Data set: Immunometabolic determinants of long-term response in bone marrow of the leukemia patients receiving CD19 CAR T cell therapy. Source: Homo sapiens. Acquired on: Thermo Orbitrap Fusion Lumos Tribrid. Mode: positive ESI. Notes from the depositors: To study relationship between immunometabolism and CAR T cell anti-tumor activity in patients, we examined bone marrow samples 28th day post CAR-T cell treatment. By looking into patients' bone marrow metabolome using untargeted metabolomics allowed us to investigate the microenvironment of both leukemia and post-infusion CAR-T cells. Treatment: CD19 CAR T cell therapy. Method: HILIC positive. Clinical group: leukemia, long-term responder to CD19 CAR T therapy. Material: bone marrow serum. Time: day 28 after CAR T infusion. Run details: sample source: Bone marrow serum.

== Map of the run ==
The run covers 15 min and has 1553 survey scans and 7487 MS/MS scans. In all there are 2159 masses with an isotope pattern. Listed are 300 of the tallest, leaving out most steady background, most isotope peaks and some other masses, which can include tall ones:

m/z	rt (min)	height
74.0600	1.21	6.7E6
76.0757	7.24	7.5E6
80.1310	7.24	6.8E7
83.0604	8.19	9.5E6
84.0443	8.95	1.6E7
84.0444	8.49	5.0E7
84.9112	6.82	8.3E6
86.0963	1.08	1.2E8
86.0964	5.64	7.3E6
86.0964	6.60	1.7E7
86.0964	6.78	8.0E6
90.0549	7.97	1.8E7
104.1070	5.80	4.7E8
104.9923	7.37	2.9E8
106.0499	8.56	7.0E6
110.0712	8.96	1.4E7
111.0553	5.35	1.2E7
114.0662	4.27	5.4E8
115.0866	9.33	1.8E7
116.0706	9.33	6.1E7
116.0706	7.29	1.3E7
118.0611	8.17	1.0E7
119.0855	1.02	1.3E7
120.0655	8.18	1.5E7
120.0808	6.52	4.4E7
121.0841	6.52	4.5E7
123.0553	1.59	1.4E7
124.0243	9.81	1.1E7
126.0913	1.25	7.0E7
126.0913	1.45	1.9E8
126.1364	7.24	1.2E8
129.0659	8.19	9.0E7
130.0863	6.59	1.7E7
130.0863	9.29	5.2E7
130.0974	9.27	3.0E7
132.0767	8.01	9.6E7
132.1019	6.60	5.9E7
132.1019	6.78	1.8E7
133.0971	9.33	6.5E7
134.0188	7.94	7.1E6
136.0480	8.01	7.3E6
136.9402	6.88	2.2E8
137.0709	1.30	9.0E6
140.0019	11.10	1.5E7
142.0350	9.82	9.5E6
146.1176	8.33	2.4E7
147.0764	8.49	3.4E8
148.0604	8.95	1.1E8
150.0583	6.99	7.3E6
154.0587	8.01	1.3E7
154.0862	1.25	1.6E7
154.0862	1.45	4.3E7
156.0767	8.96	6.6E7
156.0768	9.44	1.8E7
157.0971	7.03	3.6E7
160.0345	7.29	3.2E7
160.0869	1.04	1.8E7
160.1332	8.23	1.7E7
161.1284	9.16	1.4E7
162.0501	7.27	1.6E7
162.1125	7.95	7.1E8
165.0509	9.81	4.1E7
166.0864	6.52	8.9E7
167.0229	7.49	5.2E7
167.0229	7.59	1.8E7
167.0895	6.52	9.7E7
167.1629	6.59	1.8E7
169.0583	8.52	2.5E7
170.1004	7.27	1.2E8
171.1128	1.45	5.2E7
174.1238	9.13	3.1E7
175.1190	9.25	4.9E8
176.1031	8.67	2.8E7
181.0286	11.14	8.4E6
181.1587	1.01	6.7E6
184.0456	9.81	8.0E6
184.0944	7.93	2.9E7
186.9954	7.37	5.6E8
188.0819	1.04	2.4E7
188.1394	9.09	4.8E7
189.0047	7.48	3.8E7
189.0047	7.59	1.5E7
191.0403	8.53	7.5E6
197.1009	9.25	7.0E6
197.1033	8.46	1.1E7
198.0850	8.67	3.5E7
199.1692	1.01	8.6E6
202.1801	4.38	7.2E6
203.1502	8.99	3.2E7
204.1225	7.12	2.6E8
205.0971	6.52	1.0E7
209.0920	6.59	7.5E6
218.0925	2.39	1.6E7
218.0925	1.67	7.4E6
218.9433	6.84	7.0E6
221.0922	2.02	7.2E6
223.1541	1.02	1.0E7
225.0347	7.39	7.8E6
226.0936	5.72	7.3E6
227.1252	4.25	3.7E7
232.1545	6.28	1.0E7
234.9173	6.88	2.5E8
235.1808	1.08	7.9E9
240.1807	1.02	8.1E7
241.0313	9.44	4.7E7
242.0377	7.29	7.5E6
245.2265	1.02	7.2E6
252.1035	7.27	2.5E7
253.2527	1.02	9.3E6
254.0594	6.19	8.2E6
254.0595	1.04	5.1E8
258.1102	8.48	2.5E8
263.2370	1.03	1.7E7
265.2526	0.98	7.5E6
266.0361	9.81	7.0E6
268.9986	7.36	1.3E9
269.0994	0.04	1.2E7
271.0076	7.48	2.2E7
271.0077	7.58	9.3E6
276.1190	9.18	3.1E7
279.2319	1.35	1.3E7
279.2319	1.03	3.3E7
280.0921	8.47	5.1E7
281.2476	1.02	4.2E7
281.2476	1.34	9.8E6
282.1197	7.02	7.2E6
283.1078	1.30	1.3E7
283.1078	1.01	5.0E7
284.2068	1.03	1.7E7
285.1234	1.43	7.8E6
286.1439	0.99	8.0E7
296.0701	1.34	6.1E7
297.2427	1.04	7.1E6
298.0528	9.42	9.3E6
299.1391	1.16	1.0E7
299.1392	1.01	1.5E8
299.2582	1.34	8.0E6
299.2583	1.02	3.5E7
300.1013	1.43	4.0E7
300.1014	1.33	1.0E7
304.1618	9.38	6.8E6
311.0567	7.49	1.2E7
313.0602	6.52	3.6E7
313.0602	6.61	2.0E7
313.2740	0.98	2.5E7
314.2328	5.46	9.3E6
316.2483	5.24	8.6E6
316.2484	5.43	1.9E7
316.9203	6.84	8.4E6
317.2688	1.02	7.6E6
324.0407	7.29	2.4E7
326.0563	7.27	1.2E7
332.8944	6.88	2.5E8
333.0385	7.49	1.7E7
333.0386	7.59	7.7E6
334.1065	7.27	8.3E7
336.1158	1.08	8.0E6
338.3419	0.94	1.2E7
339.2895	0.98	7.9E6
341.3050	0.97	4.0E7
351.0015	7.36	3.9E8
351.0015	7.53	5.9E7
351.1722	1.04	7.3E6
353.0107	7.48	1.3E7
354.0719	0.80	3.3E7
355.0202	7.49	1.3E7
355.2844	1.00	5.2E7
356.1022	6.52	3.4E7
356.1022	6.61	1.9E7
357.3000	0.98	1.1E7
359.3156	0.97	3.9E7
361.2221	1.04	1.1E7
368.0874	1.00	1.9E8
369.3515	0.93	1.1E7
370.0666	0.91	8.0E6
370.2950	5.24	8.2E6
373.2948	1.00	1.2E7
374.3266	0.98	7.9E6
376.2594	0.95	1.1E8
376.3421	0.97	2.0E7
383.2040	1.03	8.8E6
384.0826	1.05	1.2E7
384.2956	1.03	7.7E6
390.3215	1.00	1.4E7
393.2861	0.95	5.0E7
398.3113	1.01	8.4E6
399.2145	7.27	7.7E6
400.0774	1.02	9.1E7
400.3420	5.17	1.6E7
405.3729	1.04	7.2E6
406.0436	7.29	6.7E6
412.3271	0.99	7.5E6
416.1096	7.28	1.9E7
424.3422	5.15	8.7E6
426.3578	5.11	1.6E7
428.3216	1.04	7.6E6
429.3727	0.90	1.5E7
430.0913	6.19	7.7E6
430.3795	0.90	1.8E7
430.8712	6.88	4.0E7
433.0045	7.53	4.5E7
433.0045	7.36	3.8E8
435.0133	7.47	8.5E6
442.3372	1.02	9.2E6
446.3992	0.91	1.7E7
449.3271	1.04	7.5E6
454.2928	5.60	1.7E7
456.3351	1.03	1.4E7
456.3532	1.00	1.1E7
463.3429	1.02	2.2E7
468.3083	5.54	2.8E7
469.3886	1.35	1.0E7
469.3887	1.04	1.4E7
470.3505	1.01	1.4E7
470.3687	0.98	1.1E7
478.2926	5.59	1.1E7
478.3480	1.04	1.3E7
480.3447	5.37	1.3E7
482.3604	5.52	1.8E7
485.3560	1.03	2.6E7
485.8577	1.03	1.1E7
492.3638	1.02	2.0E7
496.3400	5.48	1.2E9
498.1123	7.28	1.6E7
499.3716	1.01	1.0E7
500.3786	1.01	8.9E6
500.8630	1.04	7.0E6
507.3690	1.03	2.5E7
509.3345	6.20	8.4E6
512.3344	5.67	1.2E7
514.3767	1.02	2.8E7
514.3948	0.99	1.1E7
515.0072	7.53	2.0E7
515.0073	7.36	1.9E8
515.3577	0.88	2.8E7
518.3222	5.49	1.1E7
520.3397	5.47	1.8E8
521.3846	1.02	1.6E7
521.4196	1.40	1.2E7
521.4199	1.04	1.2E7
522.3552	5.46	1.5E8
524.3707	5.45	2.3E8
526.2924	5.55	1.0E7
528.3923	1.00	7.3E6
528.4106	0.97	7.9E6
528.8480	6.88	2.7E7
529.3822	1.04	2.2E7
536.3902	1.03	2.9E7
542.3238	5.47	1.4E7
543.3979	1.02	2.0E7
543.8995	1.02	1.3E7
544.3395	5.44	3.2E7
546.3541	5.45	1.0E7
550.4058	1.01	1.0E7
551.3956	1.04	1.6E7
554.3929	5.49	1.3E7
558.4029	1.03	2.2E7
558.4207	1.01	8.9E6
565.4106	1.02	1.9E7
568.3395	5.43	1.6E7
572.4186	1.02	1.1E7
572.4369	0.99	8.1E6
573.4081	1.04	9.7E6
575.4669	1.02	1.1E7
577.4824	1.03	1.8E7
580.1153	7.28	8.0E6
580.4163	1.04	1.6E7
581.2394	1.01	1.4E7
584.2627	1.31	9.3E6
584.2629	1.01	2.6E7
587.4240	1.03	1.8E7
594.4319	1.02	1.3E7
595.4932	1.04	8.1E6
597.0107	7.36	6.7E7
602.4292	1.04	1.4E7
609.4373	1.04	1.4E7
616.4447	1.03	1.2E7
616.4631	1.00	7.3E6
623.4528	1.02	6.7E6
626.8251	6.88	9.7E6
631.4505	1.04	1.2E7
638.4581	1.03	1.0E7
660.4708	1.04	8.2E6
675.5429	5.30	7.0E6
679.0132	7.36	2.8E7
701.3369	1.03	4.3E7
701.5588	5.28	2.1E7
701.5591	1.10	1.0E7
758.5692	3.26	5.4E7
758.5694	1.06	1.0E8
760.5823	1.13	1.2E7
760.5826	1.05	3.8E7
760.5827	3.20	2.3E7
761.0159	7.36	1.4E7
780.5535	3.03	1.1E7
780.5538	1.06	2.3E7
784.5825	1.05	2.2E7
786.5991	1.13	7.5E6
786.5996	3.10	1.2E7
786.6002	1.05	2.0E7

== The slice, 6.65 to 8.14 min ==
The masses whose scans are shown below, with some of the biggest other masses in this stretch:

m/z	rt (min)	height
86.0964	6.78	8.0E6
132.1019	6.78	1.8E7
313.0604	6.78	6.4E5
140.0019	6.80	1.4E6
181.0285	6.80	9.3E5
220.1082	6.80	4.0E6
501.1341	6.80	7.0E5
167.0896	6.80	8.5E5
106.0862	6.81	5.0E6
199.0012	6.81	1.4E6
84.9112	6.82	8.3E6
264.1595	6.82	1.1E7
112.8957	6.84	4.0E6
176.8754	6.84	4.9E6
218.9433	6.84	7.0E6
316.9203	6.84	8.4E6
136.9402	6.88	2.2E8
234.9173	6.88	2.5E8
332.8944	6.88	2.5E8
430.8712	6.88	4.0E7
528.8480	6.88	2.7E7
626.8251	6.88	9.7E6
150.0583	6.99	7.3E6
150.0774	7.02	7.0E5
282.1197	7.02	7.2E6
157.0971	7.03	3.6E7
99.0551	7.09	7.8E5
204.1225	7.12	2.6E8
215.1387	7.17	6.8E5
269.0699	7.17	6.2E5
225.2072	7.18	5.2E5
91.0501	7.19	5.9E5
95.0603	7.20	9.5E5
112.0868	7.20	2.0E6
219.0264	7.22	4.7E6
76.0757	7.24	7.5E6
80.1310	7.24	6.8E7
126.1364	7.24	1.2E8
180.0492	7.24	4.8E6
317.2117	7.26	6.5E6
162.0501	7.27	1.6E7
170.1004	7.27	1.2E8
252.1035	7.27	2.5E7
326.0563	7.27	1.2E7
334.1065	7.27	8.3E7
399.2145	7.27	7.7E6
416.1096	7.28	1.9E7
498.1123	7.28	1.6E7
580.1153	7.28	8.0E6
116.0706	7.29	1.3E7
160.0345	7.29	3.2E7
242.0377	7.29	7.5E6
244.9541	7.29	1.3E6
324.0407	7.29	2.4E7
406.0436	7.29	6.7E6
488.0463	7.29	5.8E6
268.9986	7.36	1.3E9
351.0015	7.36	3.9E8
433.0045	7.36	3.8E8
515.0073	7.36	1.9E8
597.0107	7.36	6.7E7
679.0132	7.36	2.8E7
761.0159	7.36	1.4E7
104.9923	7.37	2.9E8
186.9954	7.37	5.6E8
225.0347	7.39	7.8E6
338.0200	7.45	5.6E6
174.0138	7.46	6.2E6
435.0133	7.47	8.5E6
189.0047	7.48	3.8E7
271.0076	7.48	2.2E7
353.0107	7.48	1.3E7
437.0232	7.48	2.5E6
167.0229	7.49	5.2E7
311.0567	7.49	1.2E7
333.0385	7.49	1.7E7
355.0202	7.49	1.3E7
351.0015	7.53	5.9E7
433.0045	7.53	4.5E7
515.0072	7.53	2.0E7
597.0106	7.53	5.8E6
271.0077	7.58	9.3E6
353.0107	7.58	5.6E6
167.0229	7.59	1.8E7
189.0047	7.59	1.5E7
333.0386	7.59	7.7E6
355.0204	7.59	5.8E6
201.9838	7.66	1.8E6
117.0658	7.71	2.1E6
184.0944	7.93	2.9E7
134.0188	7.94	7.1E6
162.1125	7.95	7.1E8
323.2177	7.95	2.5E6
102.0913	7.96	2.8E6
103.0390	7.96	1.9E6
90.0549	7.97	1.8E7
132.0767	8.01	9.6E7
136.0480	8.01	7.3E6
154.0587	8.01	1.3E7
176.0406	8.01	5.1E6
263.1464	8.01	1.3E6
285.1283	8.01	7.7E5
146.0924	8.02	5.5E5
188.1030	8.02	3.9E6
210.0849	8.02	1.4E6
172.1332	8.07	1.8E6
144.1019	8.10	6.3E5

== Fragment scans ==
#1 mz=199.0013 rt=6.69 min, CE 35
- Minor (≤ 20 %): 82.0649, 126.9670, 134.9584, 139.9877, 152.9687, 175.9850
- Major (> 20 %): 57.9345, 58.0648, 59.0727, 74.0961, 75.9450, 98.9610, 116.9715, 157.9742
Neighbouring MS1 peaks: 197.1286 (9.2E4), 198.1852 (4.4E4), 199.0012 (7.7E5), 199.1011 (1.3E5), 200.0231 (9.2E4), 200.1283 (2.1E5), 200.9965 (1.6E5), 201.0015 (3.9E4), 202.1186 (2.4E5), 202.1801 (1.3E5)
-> Likely inorganic or metal-containing ion.

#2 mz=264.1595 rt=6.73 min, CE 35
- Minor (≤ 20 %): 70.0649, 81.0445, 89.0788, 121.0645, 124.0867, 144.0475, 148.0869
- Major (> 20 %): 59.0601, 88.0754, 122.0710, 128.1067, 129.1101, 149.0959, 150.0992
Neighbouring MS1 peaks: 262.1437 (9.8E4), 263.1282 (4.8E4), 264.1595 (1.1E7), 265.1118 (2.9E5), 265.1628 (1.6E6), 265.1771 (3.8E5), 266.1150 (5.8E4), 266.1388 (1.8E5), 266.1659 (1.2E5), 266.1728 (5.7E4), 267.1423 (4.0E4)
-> Likely formula C15H21NO3 ([M+H]+, ion C15H22NO3+). Some main peaks are unassigned, so the spectrum may be mixed.

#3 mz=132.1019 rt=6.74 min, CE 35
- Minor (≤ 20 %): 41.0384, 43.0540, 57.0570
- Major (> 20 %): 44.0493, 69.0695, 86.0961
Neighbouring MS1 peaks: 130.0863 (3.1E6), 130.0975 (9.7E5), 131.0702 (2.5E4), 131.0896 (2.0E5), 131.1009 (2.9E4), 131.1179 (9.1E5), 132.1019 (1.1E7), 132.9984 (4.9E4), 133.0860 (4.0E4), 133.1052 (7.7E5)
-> Likely Leucine, CC(C)CC(N)C(=O)O or a close isomer (C6H13NO2, [M+H]+). Likely class: Carboxylic acids and derivatives.
Peaks: 86.0961 C5H12N+ (loss of CH2O2); 69.0695 C5H9+ (loss of CH5NO2); 44.0493 C2H6N+ (loss of C4H8O2); 41.0384 C3H5+ (loss of C3H9NO2)
Candidates for C6H13NO2 [M+H]+, with the chance of each: Leucine, CC(C)CC(N)C(=O)O, p=41%; other, p=59%

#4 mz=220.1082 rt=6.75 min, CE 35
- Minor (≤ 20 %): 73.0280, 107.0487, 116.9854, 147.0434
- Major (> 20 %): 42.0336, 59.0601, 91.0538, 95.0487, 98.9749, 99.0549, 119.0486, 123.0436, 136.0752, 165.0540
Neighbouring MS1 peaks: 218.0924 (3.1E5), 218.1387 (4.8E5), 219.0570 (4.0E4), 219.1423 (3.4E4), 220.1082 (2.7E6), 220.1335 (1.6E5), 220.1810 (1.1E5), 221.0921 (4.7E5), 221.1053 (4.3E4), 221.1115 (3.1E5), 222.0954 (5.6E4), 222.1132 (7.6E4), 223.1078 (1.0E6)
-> Tentative composition C11H14N3O2+.
Peaks: 147.0434 C9H7O2+ (loss of C2H7N3); 136.0752 C8H10NO+ (loss of C3H4N2O); 123.0436 C7H7O2+ (loss of C4H7N3); 119.0486 C8H7O+ (loss of C3H7N3O); 107.0487 C7H7O+ (loss of C4H7N3O); 99.0549 C4H7N2O+ (loss of C7H7NO); 95.0487 C6H7O+ (loss of C5H7N3O); 91.0538 C7H7+ (loss of C4H7N3O2); 73.0280 C3H5O2+ (loss of C8H9N3); 59.0601 C2H7N2+ (loss of C9H7NO2); 42.0336 C2H4N+ (loss of C9H10N2O2)
Candidates for C11H13N3O2 [M+H]+, with the chance of each: 2-amino-N-(cyanomethyl)-3-(4-hydroxyphenyl)propanamide, N#CCNC(=O)C(N)Cc1ccc(O)cc1, p=13%; other, p=87%

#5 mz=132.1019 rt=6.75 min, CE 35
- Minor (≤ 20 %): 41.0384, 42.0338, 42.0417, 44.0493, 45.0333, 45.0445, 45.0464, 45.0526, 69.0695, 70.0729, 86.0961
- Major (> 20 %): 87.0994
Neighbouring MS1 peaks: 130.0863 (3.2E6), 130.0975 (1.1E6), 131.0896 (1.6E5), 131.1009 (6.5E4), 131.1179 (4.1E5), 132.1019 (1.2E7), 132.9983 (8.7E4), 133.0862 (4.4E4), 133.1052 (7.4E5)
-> Ion formula C6H14NO2+; adduct and structure open. Some main peaks are unassigned, so the spectrum may be mixed.

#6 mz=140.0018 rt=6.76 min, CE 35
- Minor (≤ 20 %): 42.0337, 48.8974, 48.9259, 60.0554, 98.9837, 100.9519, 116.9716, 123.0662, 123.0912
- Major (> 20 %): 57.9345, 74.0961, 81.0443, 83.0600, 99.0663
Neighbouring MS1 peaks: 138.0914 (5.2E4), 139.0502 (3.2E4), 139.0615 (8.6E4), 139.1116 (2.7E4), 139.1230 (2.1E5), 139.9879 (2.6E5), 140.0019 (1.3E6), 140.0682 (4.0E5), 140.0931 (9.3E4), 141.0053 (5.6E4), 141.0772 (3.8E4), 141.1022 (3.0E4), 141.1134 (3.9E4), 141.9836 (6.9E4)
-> Likely inorganic or metal-containing ion. A better scan would help confirm this.

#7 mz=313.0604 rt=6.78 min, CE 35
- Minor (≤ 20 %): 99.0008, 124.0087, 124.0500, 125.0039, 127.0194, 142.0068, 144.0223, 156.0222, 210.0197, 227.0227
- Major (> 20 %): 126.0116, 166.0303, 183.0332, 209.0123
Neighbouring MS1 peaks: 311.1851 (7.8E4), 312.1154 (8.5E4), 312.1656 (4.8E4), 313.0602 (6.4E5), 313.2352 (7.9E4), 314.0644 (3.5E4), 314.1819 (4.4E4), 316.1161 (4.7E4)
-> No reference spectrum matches. Tentative formulas, best first: C11H13N4O5S+, score 0.65. Top candidate: [M+H]+ of C11H12N4O5S. Under C11H13N4O5S+: fragments: 227.0227 C7H7N4O3S+, 209.0123 C7H5N4O2S+, 183.0332 C6H7N4OS+, 156.0222 C5H6N3OS+, 144.0223 C4H6N3OS+, 142.0068 C4H4N3OS+, 126.0116 C4H4N3S+, 124.0500 C5H6N3O+, 99.0008 C3H3N2S+.

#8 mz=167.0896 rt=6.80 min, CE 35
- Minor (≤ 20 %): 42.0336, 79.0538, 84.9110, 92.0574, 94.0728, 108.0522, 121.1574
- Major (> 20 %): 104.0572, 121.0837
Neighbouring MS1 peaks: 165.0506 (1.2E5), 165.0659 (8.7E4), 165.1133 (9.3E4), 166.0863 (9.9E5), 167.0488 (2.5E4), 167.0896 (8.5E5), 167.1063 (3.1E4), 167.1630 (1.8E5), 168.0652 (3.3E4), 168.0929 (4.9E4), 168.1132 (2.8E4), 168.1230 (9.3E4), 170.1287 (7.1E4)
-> Ion formula C9H12NO2+; adduct and structure open. What was isolated is the M+1 isotope of that ion.

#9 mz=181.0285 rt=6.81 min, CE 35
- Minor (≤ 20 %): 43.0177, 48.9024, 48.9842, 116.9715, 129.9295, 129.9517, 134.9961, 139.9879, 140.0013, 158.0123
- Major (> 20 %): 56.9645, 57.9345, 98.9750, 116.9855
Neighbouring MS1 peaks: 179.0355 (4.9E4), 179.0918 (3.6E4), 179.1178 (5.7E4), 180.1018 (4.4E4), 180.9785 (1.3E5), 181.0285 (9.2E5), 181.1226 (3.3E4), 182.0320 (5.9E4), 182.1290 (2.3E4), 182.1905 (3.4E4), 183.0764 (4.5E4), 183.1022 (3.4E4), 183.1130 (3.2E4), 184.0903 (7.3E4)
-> Likely inorganic or metal-containing ion.

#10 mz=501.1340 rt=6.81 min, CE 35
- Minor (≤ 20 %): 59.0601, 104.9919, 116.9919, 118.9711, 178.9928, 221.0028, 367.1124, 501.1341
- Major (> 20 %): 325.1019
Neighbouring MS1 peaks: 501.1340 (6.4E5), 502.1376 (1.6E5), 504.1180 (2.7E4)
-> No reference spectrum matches. No confident formula. Mass differences fit C6H8O6 to 325.1019.

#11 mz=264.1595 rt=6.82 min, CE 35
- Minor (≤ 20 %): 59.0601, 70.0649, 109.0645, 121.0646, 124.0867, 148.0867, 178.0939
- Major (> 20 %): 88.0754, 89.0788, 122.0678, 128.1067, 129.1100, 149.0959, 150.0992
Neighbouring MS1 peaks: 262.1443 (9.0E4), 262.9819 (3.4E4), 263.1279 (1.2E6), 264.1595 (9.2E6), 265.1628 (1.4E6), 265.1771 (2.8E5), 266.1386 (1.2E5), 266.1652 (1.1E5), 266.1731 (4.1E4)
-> Likely formula C15H21NO3 ([M+H]+, ion C15H22NO3+). Some main peaks are unassigned, so the spectrum may be mixed.

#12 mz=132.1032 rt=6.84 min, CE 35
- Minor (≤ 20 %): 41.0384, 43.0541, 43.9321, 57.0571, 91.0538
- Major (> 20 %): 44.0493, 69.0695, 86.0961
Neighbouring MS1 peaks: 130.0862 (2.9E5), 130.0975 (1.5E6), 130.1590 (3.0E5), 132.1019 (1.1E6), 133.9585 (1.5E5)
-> Likely formula C6H13NO2 ([M+H]+, ion C6H14NO2+).
Peaks: 86.0961 C5H12N+ (loss of CH2O2); 69.0695 C5H9+ (loss of CH5NO2); 44.0493 C2H6N+ (loss of C4H8O2); 43.0541 C3H7+ (loss of C3H7NO2); 41.0384 C3H5+ (loss of C3H9NO2)

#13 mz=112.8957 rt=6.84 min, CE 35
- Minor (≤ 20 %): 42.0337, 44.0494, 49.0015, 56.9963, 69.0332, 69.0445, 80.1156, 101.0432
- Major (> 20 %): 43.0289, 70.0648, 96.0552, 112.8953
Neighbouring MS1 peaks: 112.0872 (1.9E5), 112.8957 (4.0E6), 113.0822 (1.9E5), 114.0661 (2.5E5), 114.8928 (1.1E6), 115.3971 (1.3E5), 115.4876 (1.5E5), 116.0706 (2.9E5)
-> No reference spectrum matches. No confident formula.

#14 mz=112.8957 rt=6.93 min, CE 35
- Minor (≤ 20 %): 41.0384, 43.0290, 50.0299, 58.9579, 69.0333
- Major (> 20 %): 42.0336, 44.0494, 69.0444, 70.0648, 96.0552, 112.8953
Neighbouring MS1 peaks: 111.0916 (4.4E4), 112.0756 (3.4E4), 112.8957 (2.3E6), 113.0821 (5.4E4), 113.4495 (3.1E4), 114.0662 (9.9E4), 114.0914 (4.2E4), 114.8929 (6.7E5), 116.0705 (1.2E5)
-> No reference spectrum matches. No confident formula.

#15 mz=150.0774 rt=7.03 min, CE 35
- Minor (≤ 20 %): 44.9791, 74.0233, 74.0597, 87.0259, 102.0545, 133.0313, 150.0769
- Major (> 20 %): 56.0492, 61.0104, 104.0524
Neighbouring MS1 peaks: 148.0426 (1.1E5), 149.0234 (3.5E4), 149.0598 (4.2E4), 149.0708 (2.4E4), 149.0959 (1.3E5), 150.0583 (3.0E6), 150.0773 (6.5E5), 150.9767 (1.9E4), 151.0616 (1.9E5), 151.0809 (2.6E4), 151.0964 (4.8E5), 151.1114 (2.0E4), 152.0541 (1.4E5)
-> Ion formula C6H8N5+; adduct and structure open. May be an in-source fragment.
Peaks: 150.0769 C6H8N5+ precursor; 56.0492 C3H6N+ (loss of C3H2N4)

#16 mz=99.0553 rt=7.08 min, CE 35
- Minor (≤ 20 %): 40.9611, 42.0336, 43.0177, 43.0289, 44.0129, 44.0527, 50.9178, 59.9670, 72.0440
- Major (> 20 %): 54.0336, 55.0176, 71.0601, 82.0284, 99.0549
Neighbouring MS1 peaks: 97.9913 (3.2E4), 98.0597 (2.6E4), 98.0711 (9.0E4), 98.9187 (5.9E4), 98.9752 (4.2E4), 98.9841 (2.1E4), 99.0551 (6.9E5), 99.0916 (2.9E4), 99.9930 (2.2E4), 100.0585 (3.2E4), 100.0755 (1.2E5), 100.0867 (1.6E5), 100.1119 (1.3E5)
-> Ion formula C4H7N2O+; adduct and structure open.
Peaks: 99.0549 C4H7N2O+ precursor; 82.0284 C4H4NO+ (loss of NH3); 72.0440 C3H6NO+ (loss of HCN); 71.0601 C3H7N2+ (loss of CO); 55.0176 C3H3O+ (loss of CH4N2); 54.0336 C3H4N+ (loss of CH3NO); 44.0129 CH2NO+ (loss of C3H5N); 43.0177 C2H3O+ (loss of C2H4N2); 42.0336 C2H4N+ (loss of C2H3NO)

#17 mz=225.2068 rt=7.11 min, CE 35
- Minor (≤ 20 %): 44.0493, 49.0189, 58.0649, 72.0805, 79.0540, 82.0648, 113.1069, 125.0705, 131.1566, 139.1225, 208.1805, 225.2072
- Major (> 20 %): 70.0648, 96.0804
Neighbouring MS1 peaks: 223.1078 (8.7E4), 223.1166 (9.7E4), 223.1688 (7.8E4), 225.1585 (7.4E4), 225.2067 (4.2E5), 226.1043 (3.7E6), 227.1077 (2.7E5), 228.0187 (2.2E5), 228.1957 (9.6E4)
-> Likely formula C12H24N4 ([M+H]+, ion C12H25N4+).
Peaks: 225.2072 C12H25N4+ precursor; 208.1805 C12H22N3+ (loss of NH3); 139.1225 C8H15N2+ (loss of C4H10N2); 96.0804 C6H10N+ (loss of C6H15N3); 82.0648 C5H8N+ (loss of C7H17N3); 70.0648 C4H8N+ (loss of C8H17N3); 58.0649 C3H8N+ (loss of C9H17N3); 44.0493 C2H6N+ (loss of C10H19N3)
Candidates for C12H24N4 [M+H]+, with the chance of each: CC1CC2NC(C)NC3NC(C)CC(N1)C23, p=9%; 5,12-dimethyl-1,4,8,11-tetrazacyclotetradeca-4,11-diene, CC1=NCCNCCC(C)=NCCNCC1, p=8%; CC1CC2NC(C)CC3NC(C)CC(N1)N32, p=7%; other, p=76%

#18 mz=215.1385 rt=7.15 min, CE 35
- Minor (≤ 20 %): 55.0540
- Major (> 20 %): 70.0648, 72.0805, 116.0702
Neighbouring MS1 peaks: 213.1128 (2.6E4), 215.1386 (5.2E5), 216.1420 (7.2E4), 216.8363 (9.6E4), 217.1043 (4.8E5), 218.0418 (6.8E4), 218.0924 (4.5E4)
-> Likely Valylproline, CC(C)C(N)C(=O)N1CCCC1C(=O)O or a close isomer (C10H18N2O3, [M+H]+). Likely class: Carboxylic acids and derivatives.
Peaks: 116.0702 C5H10NO2+ (loss of C5H9NO); 72.0805 C4H10N+ (loss of C6H9NO3); 70.0648 C4H8N+ (loss of C6H11NO3); 55.0540 C4H7+ (loss of C6H12N2O3)

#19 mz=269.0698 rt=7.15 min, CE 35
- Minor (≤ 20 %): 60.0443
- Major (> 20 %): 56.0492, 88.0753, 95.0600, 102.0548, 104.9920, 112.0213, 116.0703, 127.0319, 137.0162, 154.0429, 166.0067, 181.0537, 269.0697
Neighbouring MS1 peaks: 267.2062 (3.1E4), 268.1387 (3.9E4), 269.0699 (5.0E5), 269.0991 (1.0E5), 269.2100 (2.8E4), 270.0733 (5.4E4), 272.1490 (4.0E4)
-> Likely formula C10H12N4O3S ([M+H]+, ion C10H13N4O3S+).
Peaks: 269.0697 C10H13N4O3S+ precursor; 181.0537 C7H9N4S+ (loss of C3H4O3); 166.0067 C6H4N3OS+ (loss of C4H9NO2); 154.0429 C6H8N3S+ (loss of C4H5NO3); 137.0162 C6H5N2S+ (loss of C4H8N2O3); 127.0319 C5H7N2S+ (loss of C5H6N2O3); 116.0703 C5H10NO2+ (loss of C5H3N3OS); 112.0213 C5H6NS+ (loss of C5H7N3O3); 102.0548 C4H8NO2+ (loss of C6H5N3OS); 95.0600 C5H7N2+ (loss of C5H6N2O3S); 88.0753 C4H10NO+ (loss of C6H3N3O2S); 60.0443 C2H6NO+; 56.0492 C3H6N+

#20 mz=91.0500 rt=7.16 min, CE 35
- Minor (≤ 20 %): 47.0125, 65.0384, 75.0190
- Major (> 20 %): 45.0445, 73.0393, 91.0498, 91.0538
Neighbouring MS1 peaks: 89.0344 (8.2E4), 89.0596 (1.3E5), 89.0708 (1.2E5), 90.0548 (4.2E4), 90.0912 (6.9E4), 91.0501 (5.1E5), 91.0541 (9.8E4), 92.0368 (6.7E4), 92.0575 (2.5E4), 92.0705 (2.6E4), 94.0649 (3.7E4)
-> Likely formula C2H6N2O2 ([M+H]+, ion C2H7N2O2+).
Peaks: 91.0498 C2H7N2O2+ precursor; 73.0393 C2H5N2O+ (loss of H2O); 47.0125 CH3O2+ (loss of CH4N2)
Candidates for C2H6N2O2 [M+H]+, with the chance of each: 2-hydrazinylacetic acid, NNCC(=O)O, p=10%; 2,2-dihydroxyethanimidamide, N=C(N)C(O)O, p=4%; other, p=86%

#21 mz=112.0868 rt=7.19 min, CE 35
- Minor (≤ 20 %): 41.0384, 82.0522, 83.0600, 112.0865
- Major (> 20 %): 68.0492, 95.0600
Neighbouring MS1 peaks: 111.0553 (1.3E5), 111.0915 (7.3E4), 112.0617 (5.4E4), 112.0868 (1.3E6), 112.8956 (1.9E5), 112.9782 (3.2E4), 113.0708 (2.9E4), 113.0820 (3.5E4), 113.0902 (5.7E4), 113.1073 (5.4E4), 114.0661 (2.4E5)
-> [M+H]+, C5H9N3, NCCc1c[nH]cn1, Histamine [level 2]. (Organic nitrogen compounds / Organonitrogen compounds).
Peaks: 112.0865 C5H10N3+ precursor; 95.0600 C5H7N2+ (loss of NH3); 83.0600 C4H7N2+ (loss of CH3N); 68.0492 C4H6N+ (loss of CH4N2); 41.0384 C3H5+ (loss of C2H5N3)

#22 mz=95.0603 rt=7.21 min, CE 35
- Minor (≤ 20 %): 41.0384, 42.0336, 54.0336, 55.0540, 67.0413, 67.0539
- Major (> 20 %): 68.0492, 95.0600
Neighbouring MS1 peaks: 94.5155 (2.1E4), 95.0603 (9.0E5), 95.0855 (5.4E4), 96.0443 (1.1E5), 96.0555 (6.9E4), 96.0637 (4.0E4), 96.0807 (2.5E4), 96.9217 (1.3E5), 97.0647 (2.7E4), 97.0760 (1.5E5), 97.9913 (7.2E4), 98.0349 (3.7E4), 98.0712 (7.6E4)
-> Comes out with scan 21, and the two masses fit one molecule, C5H9N3, as [M+H]+ there and [M+H-NH3]+ here. The ion is then C5H7N2+.
Peaks: 95.0600 C5H7N2+ precursor; 68.0492 C4H6N+ (loss of HCN); 55.0540 C4H7+ (loss of CN2); 54.0336 C3H4N+ (loss of C2H3N); 42.0336 C2H4N+ (loss of C3H3N); 41.0384 C3H5+ (loss of C2H2N2)

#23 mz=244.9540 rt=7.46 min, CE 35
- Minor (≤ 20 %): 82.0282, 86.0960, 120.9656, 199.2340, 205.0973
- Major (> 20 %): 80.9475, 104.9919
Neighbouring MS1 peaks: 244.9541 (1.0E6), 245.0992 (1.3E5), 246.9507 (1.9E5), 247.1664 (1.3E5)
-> Probably not a sample metabolite as such: salt cluster ion, C4H6O4ClNa4+.

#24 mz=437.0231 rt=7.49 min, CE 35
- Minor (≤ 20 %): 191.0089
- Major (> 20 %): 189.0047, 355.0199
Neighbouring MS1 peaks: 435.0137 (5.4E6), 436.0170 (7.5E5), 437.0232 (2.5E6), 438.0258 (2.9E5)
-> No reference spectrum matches. Tentative formulas, best first: C10H16N4NaO10P2+, score 0.33.

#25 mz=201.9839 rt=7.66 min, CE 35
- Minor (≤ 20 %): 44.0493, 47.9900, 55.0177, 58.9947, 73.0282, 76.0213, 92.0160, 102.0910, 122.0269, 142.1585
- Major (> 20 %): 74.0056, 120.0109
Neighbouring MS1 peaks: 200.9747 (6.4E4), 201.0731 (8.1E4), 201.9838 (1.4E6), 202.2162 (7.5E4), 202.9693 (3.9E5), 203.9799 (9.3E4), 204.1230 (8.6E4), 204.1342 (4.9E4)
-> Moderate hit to Cysteine-S-sulfate, C(=O)(O)C(N)CSS(=O)(=O)O; C3H7NO5S2 as [M+H]+. The formula is firmer than the structure. Compound class: Organic acids and derivatives > Carboxylic acids and derivatives.
Peaks: 120.0109 C3H6NO2S+ (loss of H2O3S); 92.0160 C2H6NOS+ (loss of CH2O4S); 74.0056 C2H4NS+ (loss of CH4O5S); 73.0282 C3H5O2+ (loss of H3NO3S2); 55.0177 C3H3O+

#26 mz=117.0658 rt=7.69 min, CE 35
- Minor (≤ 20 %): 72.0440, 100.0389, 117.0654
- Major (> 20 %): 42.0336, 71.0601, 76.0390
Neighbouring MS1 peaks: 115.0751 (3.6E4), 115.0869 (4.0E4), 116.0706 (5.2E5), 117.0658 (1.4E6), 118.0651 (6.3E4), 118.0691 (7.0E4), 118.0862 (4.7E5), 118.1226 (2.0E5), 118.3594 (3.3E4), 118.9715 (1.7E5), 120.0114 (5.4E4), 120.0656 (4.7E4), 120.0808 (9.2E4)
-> Likely formula C4H8N2O2 ([M+H]+, ion C4H9N2O2+). Likely class: Carboxylic acids and derivatives.
Peaks: 117.0654 C4H9N2O2+ precursor; 100.0389 C4H6NO2+ (loss of NH3); 76.0390 C2H6NO2+ (loss of C2H3N); 72.0440 C3H6NO+ (loss of CH3NO); 71.0601 C3H7N2+ (loss of CH2O2); 42.0336 C2H4N+ (loss of C2H5NO2)
Candidates for C4H8N2O2 [M+H]+, with the chance of each: 2-(1-aminoethylideneamino)acetic acid, CC(N)=NCC(=O)O, p=47%; other, p=53%

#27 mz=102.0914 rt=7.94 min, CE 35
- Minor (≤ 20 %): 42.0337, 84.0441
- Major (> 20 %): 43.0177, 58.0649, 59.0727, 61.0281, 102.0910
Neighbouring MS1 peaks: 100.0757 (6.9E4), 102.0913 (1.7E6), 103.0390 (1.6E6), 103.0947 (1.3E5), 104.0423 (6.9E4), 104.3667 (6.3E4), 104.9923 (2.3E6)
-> Ion formula C5H12NO+; adduct and structure open. May be an in-source fragment.
Peaks: 102.0910 C5H12NO+ precursor; 58.0649 C3H8N+ (loss of C2H4O); 43.0177 C2H3O+ (loss of C3H9N); 42.0337 C2H4N+ (loss of C3H8O)

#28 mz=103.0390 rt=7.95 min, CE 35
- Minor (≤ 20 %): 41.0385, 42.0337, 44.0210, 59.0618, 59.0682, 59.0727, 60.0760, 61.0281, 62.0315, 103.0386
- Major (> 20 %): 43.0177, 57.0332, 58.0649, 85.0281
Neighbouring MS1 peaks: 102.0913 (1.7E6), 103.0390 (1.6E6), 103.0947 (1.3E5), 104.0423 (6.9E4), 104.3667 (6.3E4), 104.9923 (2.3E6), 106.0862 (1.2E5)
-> Ion formula C4H7O3+; adduct and structure open. May be an in-source fragment.
Peaks: 103.0386 C4H7O3+ precursor; 85.0281 C4H5O2+ (loss of H2O); 61.0281 C2H5O2+ (loss of C2H2O); 57.0332 C3H5O+ (loss of CH2O2); 43.0177 C2H3O+ (loss of C2H4O2); 41.0385 C3H5+ (loss of CH2O3)

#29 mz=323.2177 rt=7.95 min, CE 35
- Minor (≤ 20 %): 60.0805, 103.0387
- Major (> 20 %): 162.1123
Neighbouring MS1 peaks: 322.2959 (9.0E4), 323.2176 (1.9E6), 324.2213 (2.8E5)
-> Ion formula C14H31N2O6+; adduct and structure open.
Peaks: 162.1123 C7H16NO3+ (loss of C7H15NO3); 103.0387 C4H7O3+; 60.0805 C3H10N+

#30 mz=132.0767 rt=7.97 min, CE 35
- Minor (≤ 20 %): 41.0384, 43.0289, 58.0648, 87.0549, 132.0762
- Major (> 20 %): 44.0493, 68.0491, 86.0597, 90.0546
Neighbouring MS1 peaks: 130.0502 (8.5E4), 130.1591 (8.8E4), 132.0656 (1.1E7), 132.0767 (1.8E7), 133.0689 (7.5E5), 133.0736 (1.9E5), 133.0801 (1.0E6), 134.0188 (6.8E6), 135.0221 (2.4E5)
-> [M+H]+ of Creatine (C4H9N3O2); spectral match. CN(CC(=O)O)C(=N)N. (Organic acids and derivatives > Carboxylic acids and derivatives).
Peaks: 132.0762 C4H10N3O2+ precursor; 90.0546 C3H8NO2+ (loss of CH2N2); 87.0549 C3H7N2O+ (loss of CH3NO); 44.0493 C2H6N+ (loss of C2H4N2O2)

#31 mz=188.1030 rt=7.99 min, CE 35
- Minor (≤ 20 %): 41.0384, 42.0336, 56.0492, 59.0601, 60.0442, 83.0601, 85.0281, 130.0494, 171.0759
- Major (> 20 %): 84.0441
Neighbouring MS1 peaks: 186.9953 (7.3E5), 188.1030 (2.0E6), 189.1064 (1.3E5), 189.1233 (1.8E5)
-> Likely formula C7H13N3O3 ([M+H]+, ion C7H14N3O3+). Likely class: Carboxylic acids and derivatives.
Peaks: 130.0494 C5H8NO3+ (loss of C2H6N2); 84.0441 C4H6NO+ (loss of C3H8N2O2); 60.0442 C2H6NO+ (loss of C5H8N2O2); 59.0601 C2H7N2+ (loss of C5H7NO3); 56.0492 C3H6N+ (loss of C4H8N2O3); 42.0336 C2H4N+ (loss of C5H10N2O3)
Candidates for C7H13N3O3 [M+H]+, with the chance of each: CC(=N)NC(=O)CCC(N)C(=O)O (in silico), p=16%; 5-amino-2-(1-aminoethylideneamino)-5-oxopentanoic acid, CC(N)=NC(CCC(N)=O)C(=O)O, p=6%; N-acetyl-2-aminopentanediamide, CC(=O)NC(=O)C(N)CCC(N)=O, p=5%; CC(=O)NC(CCC(=N)N)C(=O)O (in silico), p=4%; other, p=69%

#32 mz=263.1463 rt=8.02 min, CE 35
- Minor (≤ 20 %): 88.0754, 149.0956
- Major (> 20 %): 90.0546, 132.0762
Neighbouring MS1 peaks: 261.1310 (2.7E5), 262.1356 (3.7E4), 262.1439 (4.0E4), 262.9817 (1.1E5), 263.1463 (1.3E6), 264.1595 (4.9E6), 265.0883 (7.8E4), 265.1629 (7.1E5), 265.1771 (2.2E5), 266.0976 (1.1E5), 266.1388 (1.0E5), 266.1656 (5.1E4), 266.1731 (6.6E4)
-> Appears at about the same time as scan 30, and together they fit one molecule, C4H9N3O2, as [M+H]+ there and [2M+H]+ here. The ion is then C8H19N6O4+.
Peaks: 132.0762 C4H10N3O2+ (loss of C4H9N3O2); 90.0546 C3H8NO2+ (loss of C5H11N5O2)

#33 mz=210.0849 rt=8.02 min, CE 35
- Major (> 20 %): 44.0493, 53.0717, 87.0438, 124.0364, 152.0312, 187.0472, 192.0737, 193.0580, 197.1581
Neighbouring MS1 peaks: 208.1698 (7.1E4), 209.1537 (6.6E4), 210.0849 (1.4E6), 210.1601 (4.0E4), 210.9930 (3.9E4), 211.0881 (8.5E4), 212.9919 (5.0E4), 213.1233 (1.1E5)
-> Elutes with scan 31, and together they fit one molecule, C7H13N3O3, as [M+H]+ there and [M+Na]+ here. That would make the ion C7H13N3NaO3+.
Peaks: 193.0580 C7H10N2NaO3+ (loss of NH3); 192.0737 C7H11N3NaO2+ (loss of H2O); 152.0312 C5H7NNaO3+ (loss of C2H6N2); 124.0364 C4H7NNaO2+ (loss of C3H6N2O); 87.0438 C4H7O2+ (loss of C3H6N3NaO); 44.0493 C2H6N+ (loss of C5H7N2NaO3)

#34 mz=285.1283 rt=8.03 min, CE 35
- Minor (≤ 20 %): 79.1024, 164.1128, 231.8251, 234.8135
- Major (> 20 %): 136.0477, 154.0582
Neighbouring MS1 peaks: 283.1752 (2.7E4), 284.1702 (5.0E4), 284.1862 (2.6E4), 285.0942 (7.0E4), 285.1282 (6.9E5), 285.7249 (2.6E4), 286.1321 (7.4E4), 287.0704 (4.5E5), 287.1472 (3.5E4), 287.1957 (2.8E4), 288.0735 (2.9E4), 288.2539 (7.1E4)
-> Elutes with scan 30, and together they fit one molecule, C4H9N3O2, as [M+H]+ there and [2M+Na]+ here. [2M+Na]+ of C4H9N3O2; best candidate, uncertain: Creatine, CN(CC(=O)O)C(=N)N. This ion alone may not settle the call.
Peaks: 154.0582 C4H9N3NaO2+ (loss of C4H9N3O2); 136.0477 C4H7N3NaO+ (loss of C4H11N3O3)

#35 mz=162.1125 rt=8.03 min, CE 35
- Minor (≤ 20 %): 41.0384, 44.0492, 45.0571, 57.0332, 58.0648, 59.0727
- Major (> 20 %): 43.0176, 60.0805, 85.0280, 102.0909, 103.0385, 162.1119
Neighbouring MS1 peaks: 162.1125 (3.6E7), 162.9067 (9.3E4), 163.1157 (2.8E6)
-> Ion formula C7H16NO3+; adduct and structure open. Likely class: Organonitrogen compounds.
Peaks: 162.1119 C7H16NO3+ precursor; 103.0385 C4H7O3+ (loss of C3H9N); 102.0909 C5H12NO+ (loss of C2H4O2); 85.0280 C4H5O2+; 60.0805 C3H10N+ (loss of C4H6O3); 58.0648 C3H8N+ (loss of C4H8O3); 57.0332 C3H5O+ (loss of C4H11NO2); 44.0492 C2H6N+ (loss of C5H10O3); 43.0176 C2H3O+ (loss of C5H13NO2)

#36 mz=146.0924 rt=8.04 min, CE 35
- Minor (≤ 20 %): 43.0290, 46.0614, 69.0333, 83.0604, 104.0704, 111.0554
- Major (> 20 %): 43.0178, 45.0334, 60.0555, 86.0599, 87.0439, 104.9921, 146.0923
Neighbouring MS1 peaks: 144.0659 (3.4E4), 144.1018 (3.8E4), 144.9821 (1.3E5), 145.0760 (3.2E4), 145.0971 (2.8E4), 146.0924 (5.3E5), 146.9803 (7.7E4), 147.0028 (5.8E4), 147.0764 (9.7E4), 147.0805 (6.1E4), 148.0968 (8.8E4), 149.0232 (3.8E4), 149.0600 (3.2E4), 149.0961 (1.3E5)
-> Neutral formula C5H11N3O2 ([M+H]+); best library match 4-guanidinobutanoic acid, SMILES OC(=O)CCCNC(=N)N. Class: Carboxylic acids and derivatives.
Peaks: 146.0923 C5H12N3O2+ precursor; 111.0554 C5H7N2O+ (loss of H2O + NH3); 104.0704 C4H10NO2+ (loss of CH2N2); 87.0439 C4H7O2+ (loss of CH5N3); 86.0599 C4H8NO+ (loss of CH4N2O); 83.0604 C4H7N2+ (loss of CH5NO2); 69.0333 C4H5O+ (loss of CH7N3O); 45.0334 C2H5O+ (loss of C3H7N3O); 43.0178 C2H3O+ (loss of C3H9N3O)

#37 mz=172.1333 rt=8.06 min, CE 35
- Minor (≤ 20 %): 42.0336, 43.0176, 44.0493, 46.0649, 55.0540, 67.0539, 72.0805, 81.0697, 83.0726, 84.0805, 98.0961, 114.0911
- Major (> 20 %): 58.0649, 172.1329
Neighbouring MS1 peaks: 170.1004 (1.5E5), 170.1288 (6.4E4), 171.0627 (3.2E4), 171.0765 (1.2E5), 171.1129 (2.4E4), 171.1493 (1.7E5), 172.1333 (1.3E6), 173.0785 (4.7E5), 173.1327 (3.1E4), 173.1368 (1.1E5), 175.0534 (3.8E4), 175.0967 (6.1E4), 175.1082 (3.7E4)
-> Level 3: related to the [M+H]+ ion of 2,2,6,6-Tetramethyl-4-piperidinyl methacrylate, C=C(C)C(=O)OC1CC(C)(C)NC(C)(C)C1, with -C4H6 (-54.0470 Da). That gives C9H17NO2 ([M+H]+). The formula is firmer than the structure.
Peaks: 172.1329 C9H18NO2+ precursor; 84.0805 C5H10N+ (loss of C4H8O2); 81.0697 C6H9+ (loss of C3H9NO2); 67.0539 C5H7+ (loss of C4H11NO2); 58.0649 C3H8N+ (loss of C6H10O2)

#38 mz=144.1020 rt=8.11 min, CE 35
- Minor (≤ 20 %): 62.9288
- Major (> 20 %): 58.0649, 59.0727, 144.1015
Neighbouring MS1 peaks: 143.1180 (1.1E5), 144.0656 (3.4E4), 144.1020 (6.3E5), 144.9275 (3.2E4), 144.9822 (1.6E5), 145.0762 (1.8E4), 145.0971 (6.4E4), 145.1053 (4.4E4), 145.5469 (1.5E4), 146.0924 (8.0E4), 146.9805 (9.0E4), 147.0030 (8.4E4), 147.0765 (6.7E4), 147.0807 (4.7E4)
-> Ion formula C7H14NO2+; adduct and structure open.
Peaks: 144.1015 C7H14NO2+ precursor; 58.0649 C3H8N+ (loss of C4H6O2)

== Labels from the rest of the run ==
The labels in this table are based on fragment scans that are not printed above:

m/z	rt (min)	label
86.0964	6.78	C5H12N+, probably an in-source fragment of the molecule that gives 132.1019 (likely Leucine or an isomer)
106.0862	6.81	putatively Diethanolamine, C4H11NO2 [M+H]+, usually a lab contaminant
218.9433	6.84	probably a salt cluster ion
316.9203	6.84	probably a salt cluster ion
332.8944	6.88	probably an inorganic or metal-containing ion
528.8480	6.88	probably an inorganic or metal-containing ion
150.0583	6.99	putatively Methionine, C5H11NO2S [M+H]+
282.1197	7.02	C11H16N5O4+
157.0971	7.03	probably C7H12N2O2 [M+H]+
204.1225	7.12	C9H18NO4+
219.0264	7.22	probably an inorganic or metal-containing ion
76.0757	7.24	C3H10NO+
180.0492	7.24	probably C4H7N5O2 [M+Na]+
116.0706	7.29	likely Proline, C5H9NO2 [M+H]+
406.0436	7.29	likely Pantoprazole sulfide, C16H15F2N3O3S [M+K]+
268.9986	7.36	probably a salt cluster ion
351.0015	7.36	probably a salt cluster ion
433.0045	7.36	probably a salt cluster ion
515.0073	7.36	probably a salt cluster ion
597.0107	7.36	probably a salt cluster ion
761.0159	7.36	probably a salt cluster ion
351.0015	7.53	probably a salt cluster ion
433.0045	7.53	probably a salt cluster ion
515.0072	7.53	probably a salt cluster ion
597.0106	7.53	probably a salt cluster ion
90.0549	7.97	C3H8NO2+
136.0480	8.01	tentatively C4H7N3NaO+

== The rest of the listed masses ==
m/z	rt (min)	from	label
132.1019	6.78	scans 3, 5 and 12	likely Leucine or an isomer, C6H13NO2 [M+H]+
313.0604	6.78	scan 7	unassigned
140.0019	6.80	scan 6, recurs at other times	probably an inorganic or metal-containing ion (perhaps background, or a peak's tail)
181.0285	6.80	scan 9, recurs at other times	probably an inorganic or metal-containing ion (perhaps background, or a peak's tail)
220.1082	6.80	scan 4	tentatively C11H14N3O2+
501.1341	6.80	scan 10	unassigned
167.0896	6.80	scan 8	perhaps an isotope peak of C9H12NO2+
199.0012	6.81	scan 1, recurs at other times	probably an inorganic or metal-containing ion (perhaps background, or a peak's tail)
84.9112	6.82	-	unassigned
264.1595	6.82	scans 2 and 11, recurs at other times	probably C15H21NO3 [M+H]+ (the spectrum may be mixed) (perhaps background, or a peak's tail)
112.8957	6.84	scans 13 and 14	unassigned
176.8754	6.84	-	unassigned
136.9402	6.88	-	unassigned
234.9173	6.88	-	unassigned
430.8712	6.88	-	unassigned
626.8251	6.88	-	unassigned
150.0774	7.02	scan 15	probably C6H8N5+
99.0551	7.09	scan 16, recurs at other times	C4H7N2O+ (perhaps background, or a peak's tail)
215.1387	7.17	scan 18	likely Valylproline or an isomer, C10H18N2O3 [M+H]+
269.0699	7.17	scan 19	probably C10H12N4O3S [M+H]+
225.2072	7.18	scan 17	probably C12H24N4 [M+H]+
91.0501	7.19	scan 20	probably C2H6N2O2 [M+H]+
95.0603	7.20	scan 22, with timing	probably [M+H-NH3]+ of the molecule that gives 112.0868 (putatively Histamine)
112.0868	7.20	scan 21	putatively Histamine, C5H9N3 [M+H]+
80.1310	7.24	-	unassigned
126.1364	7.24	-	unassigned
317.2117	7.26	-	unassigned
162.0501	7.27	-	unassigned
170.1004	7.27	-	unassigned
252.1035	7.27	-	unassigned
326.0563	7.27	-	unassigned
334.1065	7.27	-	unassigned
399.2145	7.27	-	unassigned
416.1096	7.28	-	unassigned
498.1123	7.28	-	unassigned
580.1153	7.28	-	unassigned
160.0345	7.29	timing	probably [M+2Na-H]+ of the molecule that gives 116.0706 (likely Proline)
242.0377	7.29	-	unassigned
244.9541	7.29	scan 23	probably a salt cluster ion
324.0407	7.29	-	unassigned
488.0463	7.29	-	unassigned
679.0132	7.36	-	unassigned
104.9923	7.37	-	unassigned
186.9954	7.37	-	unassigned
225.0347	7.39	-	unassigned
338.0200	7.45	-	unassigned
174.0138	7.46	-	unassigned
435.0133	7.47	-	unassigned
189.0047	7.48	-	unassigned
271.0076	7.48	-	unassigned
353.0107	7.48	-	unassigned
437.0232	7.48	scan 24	unassigned
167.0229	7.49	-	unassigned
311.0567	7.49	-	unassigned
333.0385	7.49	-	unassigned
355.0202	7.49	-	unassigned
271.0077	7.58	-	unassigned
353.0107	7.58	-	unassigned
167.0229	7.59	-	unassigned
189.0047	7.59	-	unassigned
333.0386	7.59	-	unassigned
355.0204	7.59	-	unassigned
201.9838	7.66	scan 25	tentatively Cysteine-S-sulfate or an isomer, C3H7NO5S2 [M+H]+
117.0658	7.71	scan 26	probably C4H8N2O2 [M+H]+
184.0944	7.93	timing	probably [M+Na]+ of the molecule that gives 162.1125 (C7H15NO3)
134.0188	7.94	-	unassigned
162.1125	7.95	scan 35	C7H16NO3+, which with 184.0944, 323.2177, 102.0913 and 103.0390 fits [M+H]+ of C7H15NO3
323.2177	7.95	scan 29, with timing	probably [2M+H]+ of the molecule that gives 162.1125 (C7H15NO3)
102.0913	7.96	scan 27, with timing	C5H12NO+, probably an in-source fragment of the molecule that gives 162.1125 (C7H15NO3)
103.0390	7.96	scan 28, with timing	C4H7O3+, probably an in-source fragment of the molecule that gives 162.1125 (C7H15NO3)
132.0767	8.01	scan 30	putatively Creatine, C4H9N3O2 [M+H]+
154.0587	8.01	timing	probably [M+Na]+ of the molecule that gives 132.0767 (putatively Creatine)
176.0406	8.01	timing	probably [M+2Na-H]+ of the molecule that gives 132.0767 (putatively Creatine)
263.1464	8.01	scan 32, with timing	probably [2M+H]+ of the molecule that gives 132.0767 (putatively Creatine)
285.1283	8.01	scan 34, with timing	probably [2M+Na]+ of the molecule that gives 132.0767 (putatively Creatine)
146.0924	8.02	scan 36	putatively 4-guanidinobutanoic acid, C5H11N3O2 [M+H]+
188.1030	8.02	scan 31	probably C7H13N3O3 [M+H]+
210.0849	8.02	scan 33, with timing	probably [M+Na]+ of the molecule that gives 188.1030 (C7H13N3O3)
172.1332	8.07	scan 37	probably C9H17NO2 [M+H]+
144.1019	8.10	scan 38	C7H14NO2+

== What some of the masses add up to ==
- At 6.78 min, 2 masses probably come from one molecule, likely Leucine or an isomer (C6H13NO2): 132.1019 [M+H]+ and 86.0964 fragment.
- At 7.20 min, 2 masses probably come from one molecule, putatively Histamine (C5H9N3): 112.0868 [M+H]+ and 95.0603 [M+H-NH3]+.
- At 7.29 min, 2 masses probably come from one molecule, likely Proline (C5H9NO2): 116.0706 [M+H]+ and 160.0345 [M+2Na-H]+.
- At 7.95 min, 5 masses probably come from one molecule, C7H15NO3: 162.1125 [M+H]+, 184.0944 [M+Na]+, 323.2177 [2M+H]+, 102.0913 fragment and 103.0390 fragment.
- At 8.01 min, 5 masses probably come from one molecule, putatively Creatine (C4H9N3O2): 132.0767 [M+H]+, 154.0587 [M+Na]+, 176.0406 [M+2Na-H]+, 263.1464 [2M+H]+ and 285.1283 [2M+Na]+.
- At 8.02 min, 2 masses probably come from one molecule, C7H13N3O3: 188.1030 [M+H]+ and 210.0849 [M+Na]+.